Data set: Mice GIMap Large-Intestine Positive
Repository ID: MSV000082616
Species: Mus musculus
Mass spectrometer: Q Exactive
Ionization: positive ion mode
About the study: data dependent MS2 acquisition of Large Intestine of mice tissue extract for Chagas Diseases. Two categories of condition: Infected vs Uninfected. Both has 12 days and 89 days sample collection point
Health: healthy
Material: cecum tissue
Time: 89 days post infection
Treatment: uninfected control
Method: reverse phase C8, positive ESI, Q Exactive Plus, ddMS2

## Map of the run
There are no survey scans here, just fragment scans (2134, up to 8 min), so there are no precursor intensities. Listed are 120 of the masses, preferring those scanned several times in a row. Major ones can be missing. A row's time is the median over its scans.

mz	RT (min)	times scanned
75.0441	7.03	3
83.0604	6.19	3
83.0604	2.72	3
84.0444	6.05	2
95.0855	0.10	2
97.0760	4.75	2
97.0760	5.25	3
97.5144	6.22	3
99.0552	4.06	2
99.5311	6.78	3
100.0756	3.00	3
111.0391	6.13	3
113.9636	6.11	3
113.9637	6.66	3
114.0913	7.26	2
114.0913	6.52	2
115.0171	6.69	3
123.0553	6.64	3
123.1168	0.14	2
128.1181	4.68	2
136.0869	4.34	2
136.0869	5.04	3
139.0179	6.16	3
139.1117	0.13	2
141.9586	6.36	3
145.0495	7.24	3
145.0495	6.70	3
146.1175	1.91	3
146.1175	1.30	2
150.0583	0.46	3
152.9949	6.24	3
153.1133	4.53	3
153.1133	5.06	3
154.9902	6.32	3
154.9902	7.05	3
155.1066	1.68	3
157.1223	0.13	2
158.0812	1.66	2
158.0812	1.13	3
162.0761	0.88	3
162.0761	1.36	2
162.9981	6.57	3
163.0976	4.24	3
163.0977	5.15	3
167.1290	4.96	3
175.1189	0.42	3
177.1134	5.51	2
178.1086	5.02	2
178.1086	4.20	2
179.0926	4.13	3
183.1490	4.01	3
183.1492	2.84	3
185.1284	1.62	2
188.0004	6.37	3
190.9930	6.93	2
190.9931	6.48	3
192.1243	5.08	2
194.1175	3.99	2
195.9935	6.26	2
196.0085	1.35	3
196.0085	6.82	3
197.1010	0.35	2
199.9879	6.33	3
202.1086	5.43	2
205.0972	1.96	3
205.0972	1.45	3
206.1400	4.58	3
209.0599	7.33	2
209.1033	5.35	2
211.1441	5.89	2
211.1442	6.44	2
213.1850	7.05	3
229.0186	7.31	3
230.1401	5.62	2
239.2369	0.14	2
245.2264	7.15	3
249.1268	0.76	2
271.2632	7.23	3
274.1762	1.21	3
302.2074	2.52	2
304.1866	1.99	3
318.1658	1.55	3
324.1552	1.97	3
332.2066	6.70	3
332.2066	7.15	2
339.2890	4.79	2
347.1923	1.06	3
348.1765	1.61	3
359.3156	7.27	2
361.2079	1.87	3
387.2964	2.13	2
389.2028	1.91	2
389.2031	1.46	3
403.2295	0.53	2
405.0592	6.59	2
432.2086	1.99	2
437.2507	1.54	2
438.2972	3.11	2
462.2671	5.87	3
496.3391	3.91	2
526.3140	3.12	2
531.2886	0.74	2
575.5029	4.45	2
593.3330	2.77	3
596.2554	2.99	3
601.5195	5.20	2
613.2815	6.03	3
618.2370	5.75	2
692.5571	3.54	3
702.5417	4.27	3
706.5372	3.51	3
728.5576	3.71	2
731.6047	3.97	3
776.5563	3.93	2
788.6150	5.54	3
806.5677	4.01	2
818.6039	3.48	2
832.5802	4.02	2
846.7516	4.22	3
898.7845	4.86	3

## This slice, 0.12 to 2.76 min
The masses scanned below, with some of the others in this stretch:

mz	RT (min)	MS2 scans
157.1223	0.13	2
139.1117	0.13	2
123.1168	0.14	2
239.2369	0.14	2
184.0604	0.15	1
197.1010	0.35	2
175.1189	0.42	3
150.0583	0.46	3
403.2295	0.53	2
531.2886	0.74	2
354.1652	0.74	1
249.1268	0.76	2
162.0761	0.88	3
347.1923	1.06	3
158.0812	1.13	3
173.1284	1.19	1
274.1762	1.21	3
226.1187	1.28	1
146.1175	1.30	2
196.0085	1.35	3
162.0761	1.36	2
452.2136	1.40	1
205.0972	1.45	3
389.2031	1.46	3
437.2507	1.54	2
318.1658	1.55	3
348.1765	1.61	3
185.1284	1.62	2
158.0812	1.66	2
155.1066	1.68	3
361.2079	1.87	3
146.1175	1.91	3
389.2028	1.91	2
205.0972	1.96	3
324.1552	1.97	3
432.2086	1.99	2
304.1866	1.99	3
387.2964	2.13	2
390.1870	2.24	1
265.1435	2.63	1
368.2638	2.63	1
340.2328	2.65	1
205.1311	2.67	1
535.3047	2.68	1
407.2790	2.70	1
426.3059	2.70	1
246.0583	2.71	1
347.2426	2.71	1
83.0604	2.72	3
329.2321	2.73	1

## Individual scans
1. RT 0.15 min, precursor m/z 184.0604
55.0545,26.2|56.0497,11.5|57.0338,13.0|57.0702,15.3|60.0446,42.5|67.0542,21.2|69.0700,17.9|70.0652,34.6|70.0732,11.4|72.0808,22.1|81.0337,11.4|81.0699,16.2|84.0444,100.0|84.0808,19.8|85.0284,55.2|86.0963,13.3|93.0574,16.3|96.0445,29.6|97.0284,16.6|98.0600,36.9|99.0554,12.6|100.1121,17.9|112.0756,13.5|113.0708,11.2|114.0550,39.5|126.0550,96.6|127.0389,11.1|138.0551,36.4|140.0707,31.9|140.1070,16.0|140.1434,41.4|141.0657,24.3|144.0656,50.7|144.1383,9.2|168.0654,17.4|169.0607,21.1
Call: Ion formula C8H10NO4+; adduct and structure open.
Fragment ions: 55.0545 C4H7+; 56.0497 C3H6N+; 57.0338 C3H5O+; 60.0446 C2H6NO+; 67.0542 C5H7+; 69.0700 C5H9+; 70.0652 C4H8N+; 81.0337 C5H5O+; 81.0699 C6H9+; 84.0444 C4H6NO+; 84.0808 C5H10N+ (C3O4 lost); 85.0284 C4H5O2+ (C4H5NO2 lost); 93.0574 C6H7N+•; 96.0445 C5H6NO+ (C3H4O3 lost); 97.0284 C5H5O2+ (C3H5NO2 lost); 98.0600 C5H8NO+ (C3H2O3 lost); 112.0756 C6H10NO+ (C2O3 lost); 114.0550 C5H8NO2+ (C3H2O2 lost); 126.0550 C6H8NO2+ (C2H2O2 lost); 127.0389 C6H7O3+ (C2H3NO lost); 138.0551 C7H8NO2+ (CH2O2 lost); 140.0707 C7H10NO2+ (CO2 lost)
Candidates for C8H13NO6 [M+H-2H2O]+, with the chance of each: CC(=O)NC1C(=O)OC(CO)C(O)C1O 0.20; other 0.80

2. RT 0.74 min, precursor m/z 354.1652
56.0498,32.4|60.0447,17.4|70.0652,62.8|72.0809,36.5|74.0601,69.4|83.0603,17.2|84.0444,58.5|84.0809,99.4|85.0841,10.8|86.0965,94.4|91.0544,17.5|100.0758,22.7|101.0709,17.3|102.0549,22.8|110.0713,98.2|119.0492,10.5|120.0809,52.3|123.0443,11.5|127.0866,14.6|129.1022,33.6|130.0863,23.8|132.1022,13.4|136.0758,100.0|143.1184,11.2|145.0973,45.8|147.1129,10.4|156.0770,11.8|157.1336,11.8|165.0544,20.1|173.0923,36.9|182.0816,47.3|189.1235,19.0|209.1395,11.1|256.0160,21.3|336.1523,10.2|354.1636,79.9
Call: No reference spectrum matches. Ranked ion formulas (unconfirmed): C16H24N3O6+, score 0.81. The first would be C16H23N3O6 as [M+H]+. If C16H24N3O6+: fragment formulas: 189.1235 C8H17N2O3+, 182.0816 C9H12NO3+, 173.0923 C7H13N2O3+, 165.0544 C9H9O3+, 157.1336 C8H17N2O+, 156.0770 C6H10N3O2+, 147.1129 C6H15N2O2+, 145.0973 C6H13N2O2+, 143.1184 C7H15N2O+, 136.0758 C8H10NO+, 132.1022 C6H14NO2+, 130.0863 C6H12NO2+, 129.1022 C6H13N2O+, 127.0866 C6H11N2O+, 123.0443 C7H7O2+, 120.0809 C8H10N+, 119.0492 C8H7O+, 110.0713 C5H8N3+, 102.0549 C4H8NO2+, 101.0709 C4H9N2O+, 100.0758 C5H10NO+, 91.0544 C7H7+, 86.0965 C5H12N+, 84.0809 C5H10N+, 84.0444 C4H6NO+, 83.0603 C4H7N2+, 74.0601 C3H8NO+, 72.0809 C4H10N+, 70.0652 C4H8N+, 60.0447 C2H6NO+, 56.0498 C3H6N+.

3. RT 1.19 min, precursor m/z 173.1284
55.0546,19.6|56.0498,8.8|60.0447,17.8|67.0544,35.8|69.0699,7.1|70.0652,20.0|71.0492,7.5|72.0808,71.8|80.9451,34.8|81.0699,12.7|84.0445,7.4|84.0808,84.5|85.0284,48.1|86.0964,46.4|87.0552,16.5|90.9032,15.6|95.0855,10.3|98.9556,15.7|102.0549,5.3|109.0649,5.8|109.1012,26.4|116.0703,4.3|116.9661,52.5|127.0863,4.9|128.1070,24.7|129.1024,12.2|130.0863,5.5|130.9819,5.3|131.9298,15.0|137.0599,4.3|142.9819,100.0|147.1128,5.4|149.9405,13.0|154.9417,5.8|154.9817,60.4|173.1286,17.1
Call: Ion formula C8H17N2O2+; adduct and structure open.
Fragment ions: 55.0546 C4H7+; 56.0498 C3H6N+; 60.0447 C2H6NO+; 67.0544 C5H7+; 69.0699 C5H9+; 70.0652 C4H8N+; 71.0492 C4H7O+; 72.0808 C4H10N+; 81.0699 C6H9+ (C2H8N2O2 lost); 84.0445 C4H6NO+ (C4H11NO lost); 84.0808 C5H10N+ (C3H7NO2 lost); 85.0284 C4H5O2+ (C4H12N2 lost); 86.0964 C5H12N+ (C3H5NO2 lost); 87.0552 C3H7N2O+ (C5H10O lost); 95.0855 C7H11+ (CH6N2O2 lost); 102.0549 C4H8NO2+ (C4H9N lost); 109.0649 C7H9O+; 116.0703 C5H10NO2+ (C3H7N lost); 127.0863 C6H11N2O+ (C2H6O lost); 128.1070 C7H14NO+ (CH3NO lost); 129.1024 C6H13N2O+ (C2H4O lost); 130.0863 C6H12NO2+ (C2H5N lost); 147.1128 C6H15N2O2+ (C2H2 lost); 173.1286 C8H17N2O2+ precursor
Candidates for C8H16N2O2 [M+H]+, with the chance of each: N-(4-aminobutyl)-3-oxobutanamide, CC(=O)CC(=O)NCCCCN 0.07; CC(=O)C(=O)NCCCCCN (in silico) 0.04; NCCCCNC(=O)C=CCO (in silico) 0.03; other 0.86

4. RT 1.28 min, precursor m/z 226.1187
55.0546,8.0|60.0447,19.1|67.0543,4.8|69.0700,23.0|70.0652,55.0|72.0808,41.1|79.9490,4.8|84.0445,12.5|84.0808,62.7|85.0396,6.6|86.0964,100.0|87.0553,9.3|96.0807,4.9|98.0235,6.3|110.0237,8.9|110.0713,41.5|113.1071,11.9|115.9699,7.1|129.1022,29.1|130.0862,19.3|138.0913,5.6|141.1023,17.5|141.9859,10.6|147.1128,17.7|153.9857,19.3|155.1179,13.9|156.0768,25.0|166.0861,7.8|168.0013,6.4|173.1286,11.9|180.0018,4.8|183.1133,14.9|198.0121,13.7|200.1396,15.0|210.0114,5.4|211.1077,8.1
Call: Tentative composition C10H16N3O3+.
Fragment ions: 55.0546 C4H7+; 60.0447 C2H6NO+; 67.0543 C5H7+; 69.0700 C5H9+; 70.0652 C4H8N+; 72.0808 C4H10N+; 84.0445 C4H6NO+; 84.0808 C5H10N+; 85.0396 C3H5N2O+; 86.0964 C5H12N+; 87.0553 C3H7N2O+; 96.0807 C6H10N+; 98.0235 C4H4NO2+; 110.0237 C5H4NO2+; 110.0713 C5H8N3+; 113.1071 C6H13N2+; 129.1022 C6H13N2O+ (C4H3NO2 lost); 130.0862 C6H12NO2+ (C4H4N2O lost); 138.0913 C8H12NO+ (C2H4N2O2 lost); 141.1023 C7H13N2O+ (C3H3NO2 lost); 155.1179 C8H15N2O+ (C2HNO2 lost); 156.0768 C6H10N3O2+ (C4H6O lost); 166.0861 C9H12NO2+ (CH4N2O lost); 183.1133 C9H15N2O2+ (HNCO lost)

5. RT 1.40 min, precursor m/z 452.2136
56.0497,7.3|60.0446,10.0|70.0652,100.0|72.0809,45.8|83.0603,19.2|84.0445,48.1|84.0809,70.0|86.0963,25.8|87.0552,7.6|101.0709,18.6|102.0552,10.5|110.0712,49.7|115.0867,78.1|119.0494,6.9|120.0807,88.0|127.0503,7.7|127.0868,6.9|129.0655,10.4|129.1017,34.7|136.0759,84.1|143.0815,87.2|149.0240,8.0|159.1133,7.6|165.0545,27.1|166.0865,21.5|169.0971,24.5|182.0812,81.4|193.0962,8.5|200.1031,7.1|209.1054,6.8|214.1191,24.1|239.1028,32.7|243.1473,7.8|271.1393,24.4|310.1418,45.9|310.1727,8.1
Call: Tentative composition C20H30N5O7+.
Fragment ions: 56.0497 C3H6N+; 60.0446 C2H6NO+; 70.0652 C4H8N+; 72.0809 C4H10N+; 83.0603 C4H7N2+; 84.0445 C4H6NO+; 84.0809 C5H10N+; 86.0963 C5H12N+; 87.0552 C3H7N2O+; 101.0709 C4H9N2O+; 102.0552 C4H8NO2+; 110.0712 C5H8N3+; 115.0867 C5H11N2O+; 119.0494 C8H7O+; 120.0807 C8H10N+; 127.0503 C5H7N2O2+; 127.0868 C6H11N2O+; 129.0655 C5H9N2O2+; 129.1017 C6H13N2O+; 136.0759 C8H10NO+; 143.0815 C6H11N2O2+; 149.0240 C8H5O3+; 159.1133 C7H15N2O2+; 165.0545 C9H9O3+; 166.0865 C9H12NO2+; 169.0971 C8H13N2O2+; 182.0812 C9H12NO3+; 200.1031 C8H14N3O3+; 214.1191 C9H16N3O3+; 239.1028 C11H15N2O4+; 271.1393 C11H19N4O4+; 310.1727 C10H24N5O6+
Candidates for C20H29N5O7 [M+H]+, with the chance of each: CC(N)C(=O)NC(C)C(=O)NC(Cc1ccc(O)cc1)C(=O)NC(C)C(=O)NCC(=O)O 0.06; CC(NC(=O)CN)C(=O)NC(C)C(=O)NC(C)C(=O)NC(Cc1ccc(O)cc1)C(=O)O (in silico) 0.05; other 0.89

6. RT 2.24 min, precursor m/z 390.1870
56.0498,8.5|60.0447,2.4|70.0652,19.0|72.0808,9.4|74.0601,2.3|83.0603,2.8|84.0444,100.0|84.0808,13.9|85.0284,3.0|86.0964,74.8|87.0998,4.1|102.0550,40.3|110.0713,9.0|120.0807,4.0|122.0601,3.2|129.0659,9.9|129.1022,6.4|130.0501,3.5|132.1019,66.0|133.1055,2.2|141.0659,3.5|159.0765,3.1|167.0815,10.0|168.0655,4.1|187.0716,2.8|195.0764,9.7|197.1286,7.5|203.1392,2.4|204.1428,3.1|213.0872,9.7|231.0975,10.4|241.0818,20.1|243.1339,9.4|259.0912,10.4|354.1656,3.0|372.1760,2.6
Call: [M+H]+ of C16H27N3O8; a weak lead is Glu-Glu-Leu, CC(C)CC(NC(=O)C(CCC(=O)O)NC(=O)C(N)CCC(=O)O)C(=O)O or something close to it. Class: Polypeptides.
Fragment ions: 56.0498 C3H6N+; 70.0652 C4H8N+; 72.0808 C4H10N+; 84.0444 C4H6NO+; 84.0808 C5H10N+; 86.0964 C5H12N+; 102.0550 C4H8NO2+; 110.0713 C5H8N3+; 129.0659 C5H9N2O2+; 129.1022 C6H13N2O+; 132.1019 C6H14NO2+; 167.0815 C8H11N2O2+; 168.0655 C8H10NO3+; 195.0764 C9H11N2O3+; 197.1286 C10H17N2O2+; 213.0872 C9H13N2O4+; 231.0975 C9H15N2O5+; 241.0818 C10H13N2O5+; 243.1339 C11H19N2O4+
Candidates for C16H27N3O8 [M+H]+, with the chance of each: Glu-Glu-Leu, CC(C)CC(NC(=O)C(CCC(=O)O)NC(=O)C(N)CCC(=O)O)C(=O)O 0.34; Glu-Glu-Ile, CCC(C)C(NC(=O)C(CCC(=O)O)NC(=O)C(N)CCC(=O)O)C(=O)O 0.10; other 0.56

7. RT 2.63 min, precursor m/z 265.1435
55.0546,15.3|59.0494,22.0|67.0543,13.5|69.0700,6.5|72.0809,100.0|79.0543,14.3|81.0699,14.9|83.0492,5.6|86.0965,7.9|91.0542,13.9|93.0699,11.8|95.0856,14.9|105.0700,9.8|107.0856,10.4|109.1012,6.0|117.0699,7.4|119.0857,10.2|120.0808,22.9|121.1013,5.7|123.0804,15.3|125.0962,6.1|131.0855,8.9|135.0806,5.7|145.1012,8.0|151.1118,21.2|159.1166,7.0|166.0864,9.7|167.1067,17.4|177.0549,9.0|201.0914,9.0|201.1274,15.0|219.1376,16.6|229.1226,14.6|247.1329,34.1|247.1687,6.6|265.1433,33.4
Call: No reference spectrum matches. No confident formula. Precursor loses H2O to 247.1329, 2 H2O to 229.1226, CH2O2 to 219.1376, CH2O2 + H2O to 201.1274. Fragments with one fitting formula: 159.1166 C12H15+, 151.1118 C10H15O+, 145.1012 C11H13+, 135.0806 C9H11O+, 131.0855 C10H11+, 125.0962 C8H13O+, 123.0804 C8H11O+, 121.1013 C9H13+, 120.0808 C8H10N+, 119.0857 C9H11+, 117.0699 C9H9+, 109.1012 C8H13+, 107.0856 C8H11+, 105.0700 C8H9+, 95.0856 C7H11+, 93.0699 C7H9+, 91.0542 C7H7+, 86.0965 C5H12N+, 83.0492 C5H7O+, 81.0699 C6H9+, 79.0543 C6H7+, 72.0809 C4H10N+, 69.0700 C5H9+, 67.0543 C5H7+, 59.0494 C3H7O+, 55.0546 C4H7+.

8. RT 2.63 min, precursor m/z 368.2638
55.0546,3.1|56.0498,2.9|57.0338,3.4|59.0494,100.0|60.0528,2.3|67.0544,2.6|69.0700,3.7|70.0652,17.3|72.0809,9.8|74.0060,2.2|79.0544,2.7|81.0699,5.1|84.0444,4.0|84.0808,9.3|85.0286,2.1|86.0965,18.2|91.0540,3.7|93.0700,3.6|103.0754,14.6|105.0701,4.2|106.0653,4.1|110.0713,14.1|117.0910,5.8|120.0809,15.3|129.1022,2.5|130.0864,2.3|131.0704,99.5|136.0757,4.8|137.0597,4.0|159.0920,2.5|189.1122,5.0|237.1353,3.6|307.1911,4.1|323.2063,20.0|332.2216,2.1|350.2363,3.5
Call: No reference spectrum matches. Ranked ion formulas (unconfirmed): C17H38NO7+, score 0.59. If C17H38NO7+: fragment formulas: 323.2063 C15H31O7+, 189.1122 C9H17O4+, 137.0597 C8H9O2+, 131.0704 C6H11O3+, 117.0910 C6H13O2+, 105.0701 C8H9+, 103.0754 C5H11O2+, 81.0699 C6H9+, 59.0494 C3H7O+. Precursor loses C2H7N to 323.2063.

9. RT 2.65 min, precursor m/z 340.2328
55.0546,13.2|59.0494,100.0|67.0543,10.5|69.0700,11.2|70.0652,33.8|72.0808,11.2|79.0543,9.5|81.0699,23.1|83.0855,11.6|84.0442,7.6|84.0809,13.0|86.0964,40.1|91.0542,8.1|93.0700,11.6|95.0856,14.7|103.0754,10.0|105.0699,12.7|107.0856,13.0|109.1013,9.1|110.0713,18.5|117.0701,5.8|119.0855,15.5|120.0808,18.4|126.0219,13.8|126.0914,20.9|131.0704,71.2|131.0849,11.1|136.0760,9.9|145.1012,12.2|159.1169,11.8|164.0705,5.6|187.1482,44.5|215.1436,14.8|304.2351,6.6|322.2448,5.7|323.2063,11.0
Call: Tentative composition C15H34NO7+.
Fragment ions: 55.0546 C4H7+; 59.0494 C3H7O+; 67.0543 C5H7+; 69.0700 C5H9+; 79.0543 C6H7+; 81.0699 C6H9+; 83.0855 C6H11+; 91.0542 C7H7+; 93.0700 C7H9+; 95.0856 C7H11+; 103.0754 C5H11O2+; 105.0699 C8H9+; 107.0856 C8H11+; 109.1013 C8H13+; 117.0701 C9H9+; 119.0855 C9H11+; 131.0704 C6H11O3+; 131.0849 C10H11+; 145.1012 C11H13+; 159.1169 C12H15+; 164.0705 C9H10NO2+; 323.2063 C15H31O7+ (NH3 lost)

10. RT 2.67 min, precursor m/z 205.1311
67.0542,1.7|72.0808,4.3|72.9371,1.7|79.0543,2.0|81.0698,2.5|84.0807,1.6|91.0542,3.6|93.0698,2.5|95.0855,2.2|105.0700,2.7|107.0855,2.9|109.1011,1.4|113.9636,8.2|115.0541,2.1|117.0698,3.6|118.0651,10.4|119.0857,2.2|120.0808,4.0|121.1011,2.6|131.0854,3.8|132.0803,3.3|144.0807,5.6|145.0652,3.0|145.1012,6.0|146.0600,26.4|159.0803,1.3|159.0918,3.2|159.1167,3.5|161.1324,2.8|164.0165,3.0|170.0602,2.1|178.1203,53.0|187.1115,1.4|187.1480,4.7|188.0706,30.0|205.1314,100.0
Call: Tentative composition C10H18N2NaO+. This scan alone may not settle the call.

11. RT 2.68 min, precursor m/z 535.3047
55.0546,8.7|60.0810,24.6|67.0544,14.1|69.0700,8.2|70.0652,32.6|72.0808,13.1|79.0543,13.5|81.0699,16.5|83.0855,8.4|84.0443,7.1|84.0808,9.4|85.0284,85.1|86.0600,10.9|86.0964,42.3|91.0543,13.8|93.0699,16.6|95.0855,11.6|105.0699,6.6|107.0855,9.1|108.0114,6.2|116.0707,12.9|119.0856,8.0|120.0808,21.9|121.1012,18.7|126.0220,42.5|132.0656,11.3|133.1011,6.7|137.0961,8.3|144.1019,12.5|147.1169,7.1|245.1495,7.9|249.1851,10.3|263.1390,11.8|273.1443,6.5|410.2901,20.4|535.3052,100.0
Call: Ion C25H47N2O8S+, likely [M+H]+ of C25H46N2O8S; structure open. This scan alone may not settle the call.
Fragment ions: 55.0546 C4H7+; 60.0810 C3H10N+; 67.0544 C5H7+; 69.0700 C5H9+; 70.0652 C4H8N+; 72.0808 C4H10N+; 79.0543 C6H7+; 81.0699 C6H9+; 83.0855 C6H11+; 84.0443 C4H6NO+; 84.0808 C5H10N+; 85.0284 C4H5O2+; 86.0600 C4H8NO+; 86.0964 C5H12N+; 91.0543 C7H7+; 93.0699 C7H9+; 95.0855 C7H11+; 105.0699 C8H9+; 107.0855 C8H11+; 108.0114 C2H6NO2S+; 116.0707 C5H10NO2+; 119.0856 C9H11+; 120.0808 C8H10N+; 121.1012 C9H13+; 126.0220 C2H8NO3S+; 132.0656 C5H10NO3+; 133.1011 C10H13+; 137.0961 C9H13O+; 144.1019 C7H14NO2+; 147.1169 C11H15+; 245.1495 C11H21N2O4+; 249.1851 C16H25O2+; 263.1390 C14H19N2O3+; 273.1443 C12H21N2O5+; 410.2901 C23H40NO5+; 535.3052 C25H47N2O8S+ precursor
Candidates for C25H46N2O8S [M+H]+, with the chance of each: C[N+](C)(C)CC(CC(=O)[O-])OC(=O)CCCCCCCC=CCCCCCC(=O)NCCS(=O)(=O)O (in silico) 0.13; other 0.87

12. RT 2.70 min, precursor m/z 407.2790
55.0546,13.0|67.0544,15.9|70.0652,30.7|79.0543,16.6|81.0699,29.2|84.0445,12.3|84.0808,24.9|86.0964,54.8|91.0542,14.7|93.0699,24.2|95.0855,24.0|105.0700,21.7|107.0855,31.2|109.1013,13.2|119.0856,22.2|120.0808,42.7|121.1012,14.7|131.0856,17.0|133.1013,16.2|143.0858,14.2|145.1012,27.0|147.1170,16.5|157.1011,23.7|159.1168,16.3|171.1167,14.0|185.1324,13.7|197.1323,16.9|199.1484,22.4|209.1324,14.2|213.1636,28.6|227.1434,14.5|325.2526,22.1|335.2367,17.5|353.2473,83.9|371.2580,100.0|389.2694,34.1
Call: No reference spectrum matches. No confident formula. Precursor loses H2O to 389.2694, 2 H2O to 371.2580, 3 H2O to 353.2473. Fragments with one fitting formula: 171.1167 C13H15+, 159.1168 C12H15+, 157.1011 C12H13+, 147.1170 C11H15+, 145.1012 C11H13+, 143.0858 C11H11+, 133.1013 C10H13+, 131.0856 C10H11+, 121.1012 C9H13+, 120.0808 C8H10N+, 119.0856 C9H11+, 109.1013 C8H13+, 107.0855 C8H11+, 105.0700 C8H9+, 95.0855 C7H11+, 93.0699 C7H9+, 91.0542 C7H7+, 86.0964 C5H12N+, 84.0808 C5H10N+, 84.0445 C4H6NO+, 81.0699 C6H9+, 79.0543 C6H7+, 70.0652 C4H8N+, 67.0544 C5H7+, 55.0546 C4H7+.

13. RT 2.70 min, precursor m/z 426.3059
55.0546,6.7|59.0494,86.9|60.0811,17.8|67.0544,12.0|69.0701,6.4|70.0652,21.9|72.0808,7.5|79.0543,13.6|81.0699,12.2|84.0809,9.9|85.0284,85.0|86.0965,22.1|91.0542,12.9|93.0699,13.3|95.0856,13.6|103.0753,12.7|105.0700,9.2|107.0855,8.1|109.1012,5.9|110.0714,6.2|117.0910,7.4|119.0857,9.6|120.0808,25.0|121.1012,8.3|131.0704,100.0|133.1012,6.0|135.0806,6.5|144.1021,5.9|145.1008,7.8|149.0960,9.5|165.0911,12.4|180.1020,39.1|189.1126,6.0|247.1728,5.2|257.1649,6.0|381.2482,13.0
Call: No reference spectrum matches. Ranked ion formulas (unconfirmed): C20H44NO8+, score 0.70. If C20H44NO8+: assigned ions: 381.2482 C18H37O8+, 189.1126 C9H17O4+, 180.1020 C10H14NO2+, 165.0911 C10H13O2+, 149.0960 C10H13O+, 145.1008 C11H13+, 135.0806 C9H11O+, 133.1012 C10H13+, 131.0704 C6H11O3+, 121.1012 C9H13+, 119.0857 C9H11+, 117.0910 C6H13O2+, 109.1012 C8H13+, 107.0855 C8H11+, 105.0700 C8H9+, 103.0753 C5H11O2+, 95.0856 C7H11+, 93.0699 C7H9+, 91.0542 C7H7+, 85.0284 C4H5O2+, 81.0699 C6H9+, 79.0543 C6H7+, 69.0701 C5H9+, 67.0544 C5H7+, 59.0494 C3H7O+, 55.0546 C4H7+. Precursor loses C2H7N to 381.2482.

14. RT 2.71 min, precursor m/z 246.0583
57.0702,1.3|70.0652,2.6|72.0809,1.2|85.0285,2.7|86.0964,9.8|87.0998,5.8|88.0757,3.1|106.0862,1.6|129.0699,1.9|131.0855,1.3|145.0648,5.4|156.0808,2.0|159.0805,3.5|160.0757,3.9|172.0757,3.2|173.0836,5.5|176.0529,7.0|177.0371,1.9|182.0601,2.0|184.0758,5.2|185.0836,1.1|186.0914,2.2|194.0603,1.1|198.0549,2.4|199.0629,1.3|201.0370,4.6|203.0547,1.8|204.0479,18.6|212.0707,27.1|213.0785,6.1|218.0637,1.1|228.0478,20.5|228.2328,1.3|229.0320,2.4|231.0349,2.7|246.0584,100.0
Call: Ion C13H12NO2S+, likely [M+H]+ of C13H11NO2S; structure open.
Fragment ions: 85.0285 C4H5O2+; 129.0699 C10H9+; 131.0855 C10H11+; 145.0648 C10H9O+; 156.0808 C11H10N+ (C2H2O2S lost); 159.0805 C11H11O+ (C2HNOS lost); 160.0757 C10H10NO+ (C3H2OS lost); 172.0757 C11H10NO+ (C2H2OS lost); 173.0836 C11H11NO+•; 176.0529 C10H10NS+ (C3H2O2 lost); 177.0371 C10H9OS+ (C3H3NO lost); 182.0601 C12H8NO+ (CH4OS lost); 184.0758 C12H10NO+ (CH2OS lost); 186.0914 C12H12NO+ (COS lost); 198.0549 C12H8NO2+ (CH4S lost); 201.0370 C12H9OS+ (CH3NO lost); 204.0479 C11H10NOS+ (C2H2O lost); 212.0707 C13H10NO2+ (H2S lost); 213.0785 C13H11NO2+•; 218.0637 C12H12NOS+ (CO lost); 228.0478 C13H10NOS+ (H2O lost); 229.0320 C13H9O2S+ (NH3 lost); 246.0584 C13H12NO2S+ precursor

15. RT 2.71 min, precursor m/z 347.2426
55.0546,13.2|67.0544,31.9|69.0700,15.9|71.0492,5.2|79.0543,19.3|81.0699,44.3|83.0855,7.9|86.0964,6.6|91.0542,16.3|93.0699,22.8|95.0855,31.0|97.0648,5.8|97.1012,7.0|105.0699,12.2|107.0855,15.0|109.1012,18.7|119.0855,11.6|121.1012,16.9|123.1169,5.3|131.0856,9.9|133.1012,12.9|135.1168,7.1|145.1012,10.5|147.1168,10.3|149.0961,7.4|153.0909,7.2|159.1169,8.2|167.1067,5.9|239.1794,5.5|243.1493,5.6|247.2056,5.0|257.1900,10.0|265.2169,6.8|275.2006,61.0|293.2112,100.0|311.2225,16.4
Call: Ion C18H35O6+, likely [M+H]+ of C18H34O6; structure open.
Fragment ions: 55.0546 C4H7+; 67.0544 C5H7+; 69.0700 C5H9+; 71.0492 C4H7O+; 79.0543 C6H7+; 81.0699 C6H9+; 83.0855 C6H11+; 91.0542 C7H7+; 93.0699 C7H9+; 95.0855 C7H11+; 97.0648 C6H9O+; 97.1012 C7H13+; 105.0699 C8H9+; 107.0855 C8H11+; 109.1012 C8H13+; 119.0855 C9H11+; 121.1012 C9H13+; 123.1169 C9H15+; 131.0856 C10H11+; 133.1012 C10H13+; 135.1168 C10H15+; 145.1012 C11H13+; 147.1168 C11H15+; 149.0961 C10H13O+; 153.0909 C9H13O2+; 159.1169 C12H15+; 167.1067 C10H15O2+; 247.2056 C17H27O+; 257.1900 C18H25O+; 265.2169 C17H29O2+; 275.2006 C18H27O2+; 293.2112 C18H29O3+ (3 H2O lost); 311.2225 C18H31O4+ (2 H2O lost)

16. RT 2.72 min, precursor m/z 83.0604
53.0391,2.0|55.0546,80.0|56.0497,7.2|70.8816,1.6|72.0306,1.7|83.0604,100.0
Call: Ion C4H7N2+, likely [M+H]+ of C4H6N2; structure open.

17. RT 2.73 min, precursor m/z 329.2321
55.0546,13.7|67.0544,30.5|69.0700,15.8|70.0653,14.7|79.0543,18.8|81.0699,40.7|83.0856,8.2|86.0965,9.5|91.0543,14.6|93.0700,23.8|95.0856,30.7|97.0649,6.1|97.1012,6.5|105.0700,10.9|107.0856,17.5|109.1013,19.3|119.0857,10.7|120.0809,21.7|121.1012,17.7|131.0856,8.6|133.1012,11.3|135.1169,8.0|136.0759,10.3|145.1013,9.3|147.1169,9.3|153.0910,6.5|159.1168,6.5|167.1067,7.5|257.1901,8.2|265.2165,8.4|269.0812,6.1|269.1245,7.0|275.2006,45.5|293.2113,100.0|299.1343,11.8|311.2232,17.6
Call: Appears at about the same time as scan 15, and the two masses fit one molecule, C18H34O6, as [M+H]+ there and [M+H-H2O]+ here. Without that clue: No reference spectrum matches. No confident formula. Precursor loses 2 H2O to 293.2113, 3 H2O to 275.2006. Fragments with one fitting formula: 136.0759 C8H10NO+, 135.1169 C10H15+, 121.1012 C9H13+, 120.0809 C8H10N+, 119.0857 C9H11+, 109.1013 C8H13+, 107.0856 C8H11+, 105.0700 C8H9+, 97.1012 C7H13+, 97.0649 C6H9O+, 95.0856 C7H11+, 93.0700 C7H9+, 91.0543 C7H7+, 86.0965 C5H12N+, 83.0856 C6H11+, 81.0699 C6H9+, 79.0543 C6H7+, 70.0653 C4H8N+, 69.0700 C5H9+, 67.0544 C5H7+, 55.0546 C4H7+.

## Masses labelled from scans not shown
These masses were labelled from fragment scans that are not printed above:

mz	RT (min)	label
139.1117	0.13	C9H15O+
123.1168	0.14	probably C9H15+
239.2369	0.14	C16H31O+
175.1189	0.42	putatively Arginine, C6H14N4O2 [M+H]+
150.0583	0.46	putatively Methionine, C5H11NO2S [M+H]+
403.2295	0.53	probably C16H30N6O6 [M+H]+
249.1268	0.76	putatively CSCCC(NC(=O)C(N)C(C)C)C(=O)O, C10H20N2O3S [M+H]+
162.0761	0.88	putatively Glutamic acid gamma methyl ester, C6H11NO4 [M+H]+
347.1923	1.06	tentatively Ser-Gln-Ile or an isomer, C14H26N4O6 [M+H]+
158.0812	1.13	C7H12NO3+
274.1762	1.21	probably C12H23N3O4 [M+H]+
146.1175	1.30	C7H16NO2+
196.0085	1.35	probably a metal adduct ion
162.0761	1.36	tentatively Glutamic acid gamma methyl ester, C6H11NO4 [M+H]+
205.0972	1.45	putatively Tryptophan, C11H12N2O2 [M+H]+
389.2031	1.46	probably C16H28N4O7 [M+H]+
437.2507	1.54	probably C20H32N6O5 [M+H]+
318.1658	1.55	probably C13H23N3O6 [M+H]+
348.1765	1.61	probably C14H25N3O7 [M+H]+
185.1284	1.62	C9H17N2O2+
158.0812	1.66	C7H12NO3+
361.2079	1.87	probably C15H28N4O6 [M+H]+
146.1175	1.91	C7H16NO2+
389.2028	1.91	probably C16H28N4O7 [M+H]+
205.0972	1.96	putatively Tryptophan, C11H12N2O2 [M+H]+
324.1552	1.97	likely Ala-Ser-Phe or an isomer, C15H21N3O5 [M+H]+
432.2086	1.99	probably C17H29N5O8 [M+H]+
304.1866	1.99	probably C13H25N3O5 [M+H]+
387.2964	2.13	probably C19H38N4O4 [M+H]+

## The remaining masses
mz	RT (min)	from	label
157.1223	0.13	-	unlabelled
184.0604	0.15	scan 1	C8H10NO4+
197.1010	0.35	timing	probably [M+Na]+ of the molecule that gives 175.1189 (putatively Arginine)
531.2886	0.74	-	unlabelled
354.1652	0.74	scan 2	unlabelled
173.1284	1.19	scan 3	C8H17N2O2+
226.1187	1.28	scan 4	tentatively C10H16N3O3+
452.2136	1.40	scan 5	tentatively C20H30N5O7+
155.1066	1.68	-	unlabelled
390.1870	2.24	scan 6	tentatively Glu-Glu-Leu or an isomer, C16H27N3O8 [M+H]+
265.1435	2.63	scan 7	unlabelled
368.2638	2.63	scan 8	unlabelled
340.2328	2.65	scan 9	tentatively C15H34NO7+
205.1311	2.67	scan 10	tentatively C10H18N2NaO+
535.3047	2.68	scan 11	probably C25H46N2O8S [M+H]+
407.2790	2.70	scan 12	unlabelled
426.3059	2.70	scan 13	unlabelled
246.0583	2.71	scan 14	probably C13H11NO2S [M+H]+
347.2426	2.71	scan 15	probably C18H34O6 [M+H]+
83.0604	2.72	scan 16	probably C4H6N2 [M+H]+
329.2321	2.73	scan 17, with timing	probably [M+H-H2O]+ of the molecule that gives 347.2426 (C18H34O6)

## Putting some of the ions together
- At 0.42 min, 2 masses probably come from one molecule, putatively Arginine (C6H14N4O2): 175.1189 [M+H]+ and 197.1010 [M+Na]+.
- At 2.71 min, 2 masses probably come from one molecule, C18H34O6: 347.2426 [M+H]+ and 329.2321 [M+H-H2O]+.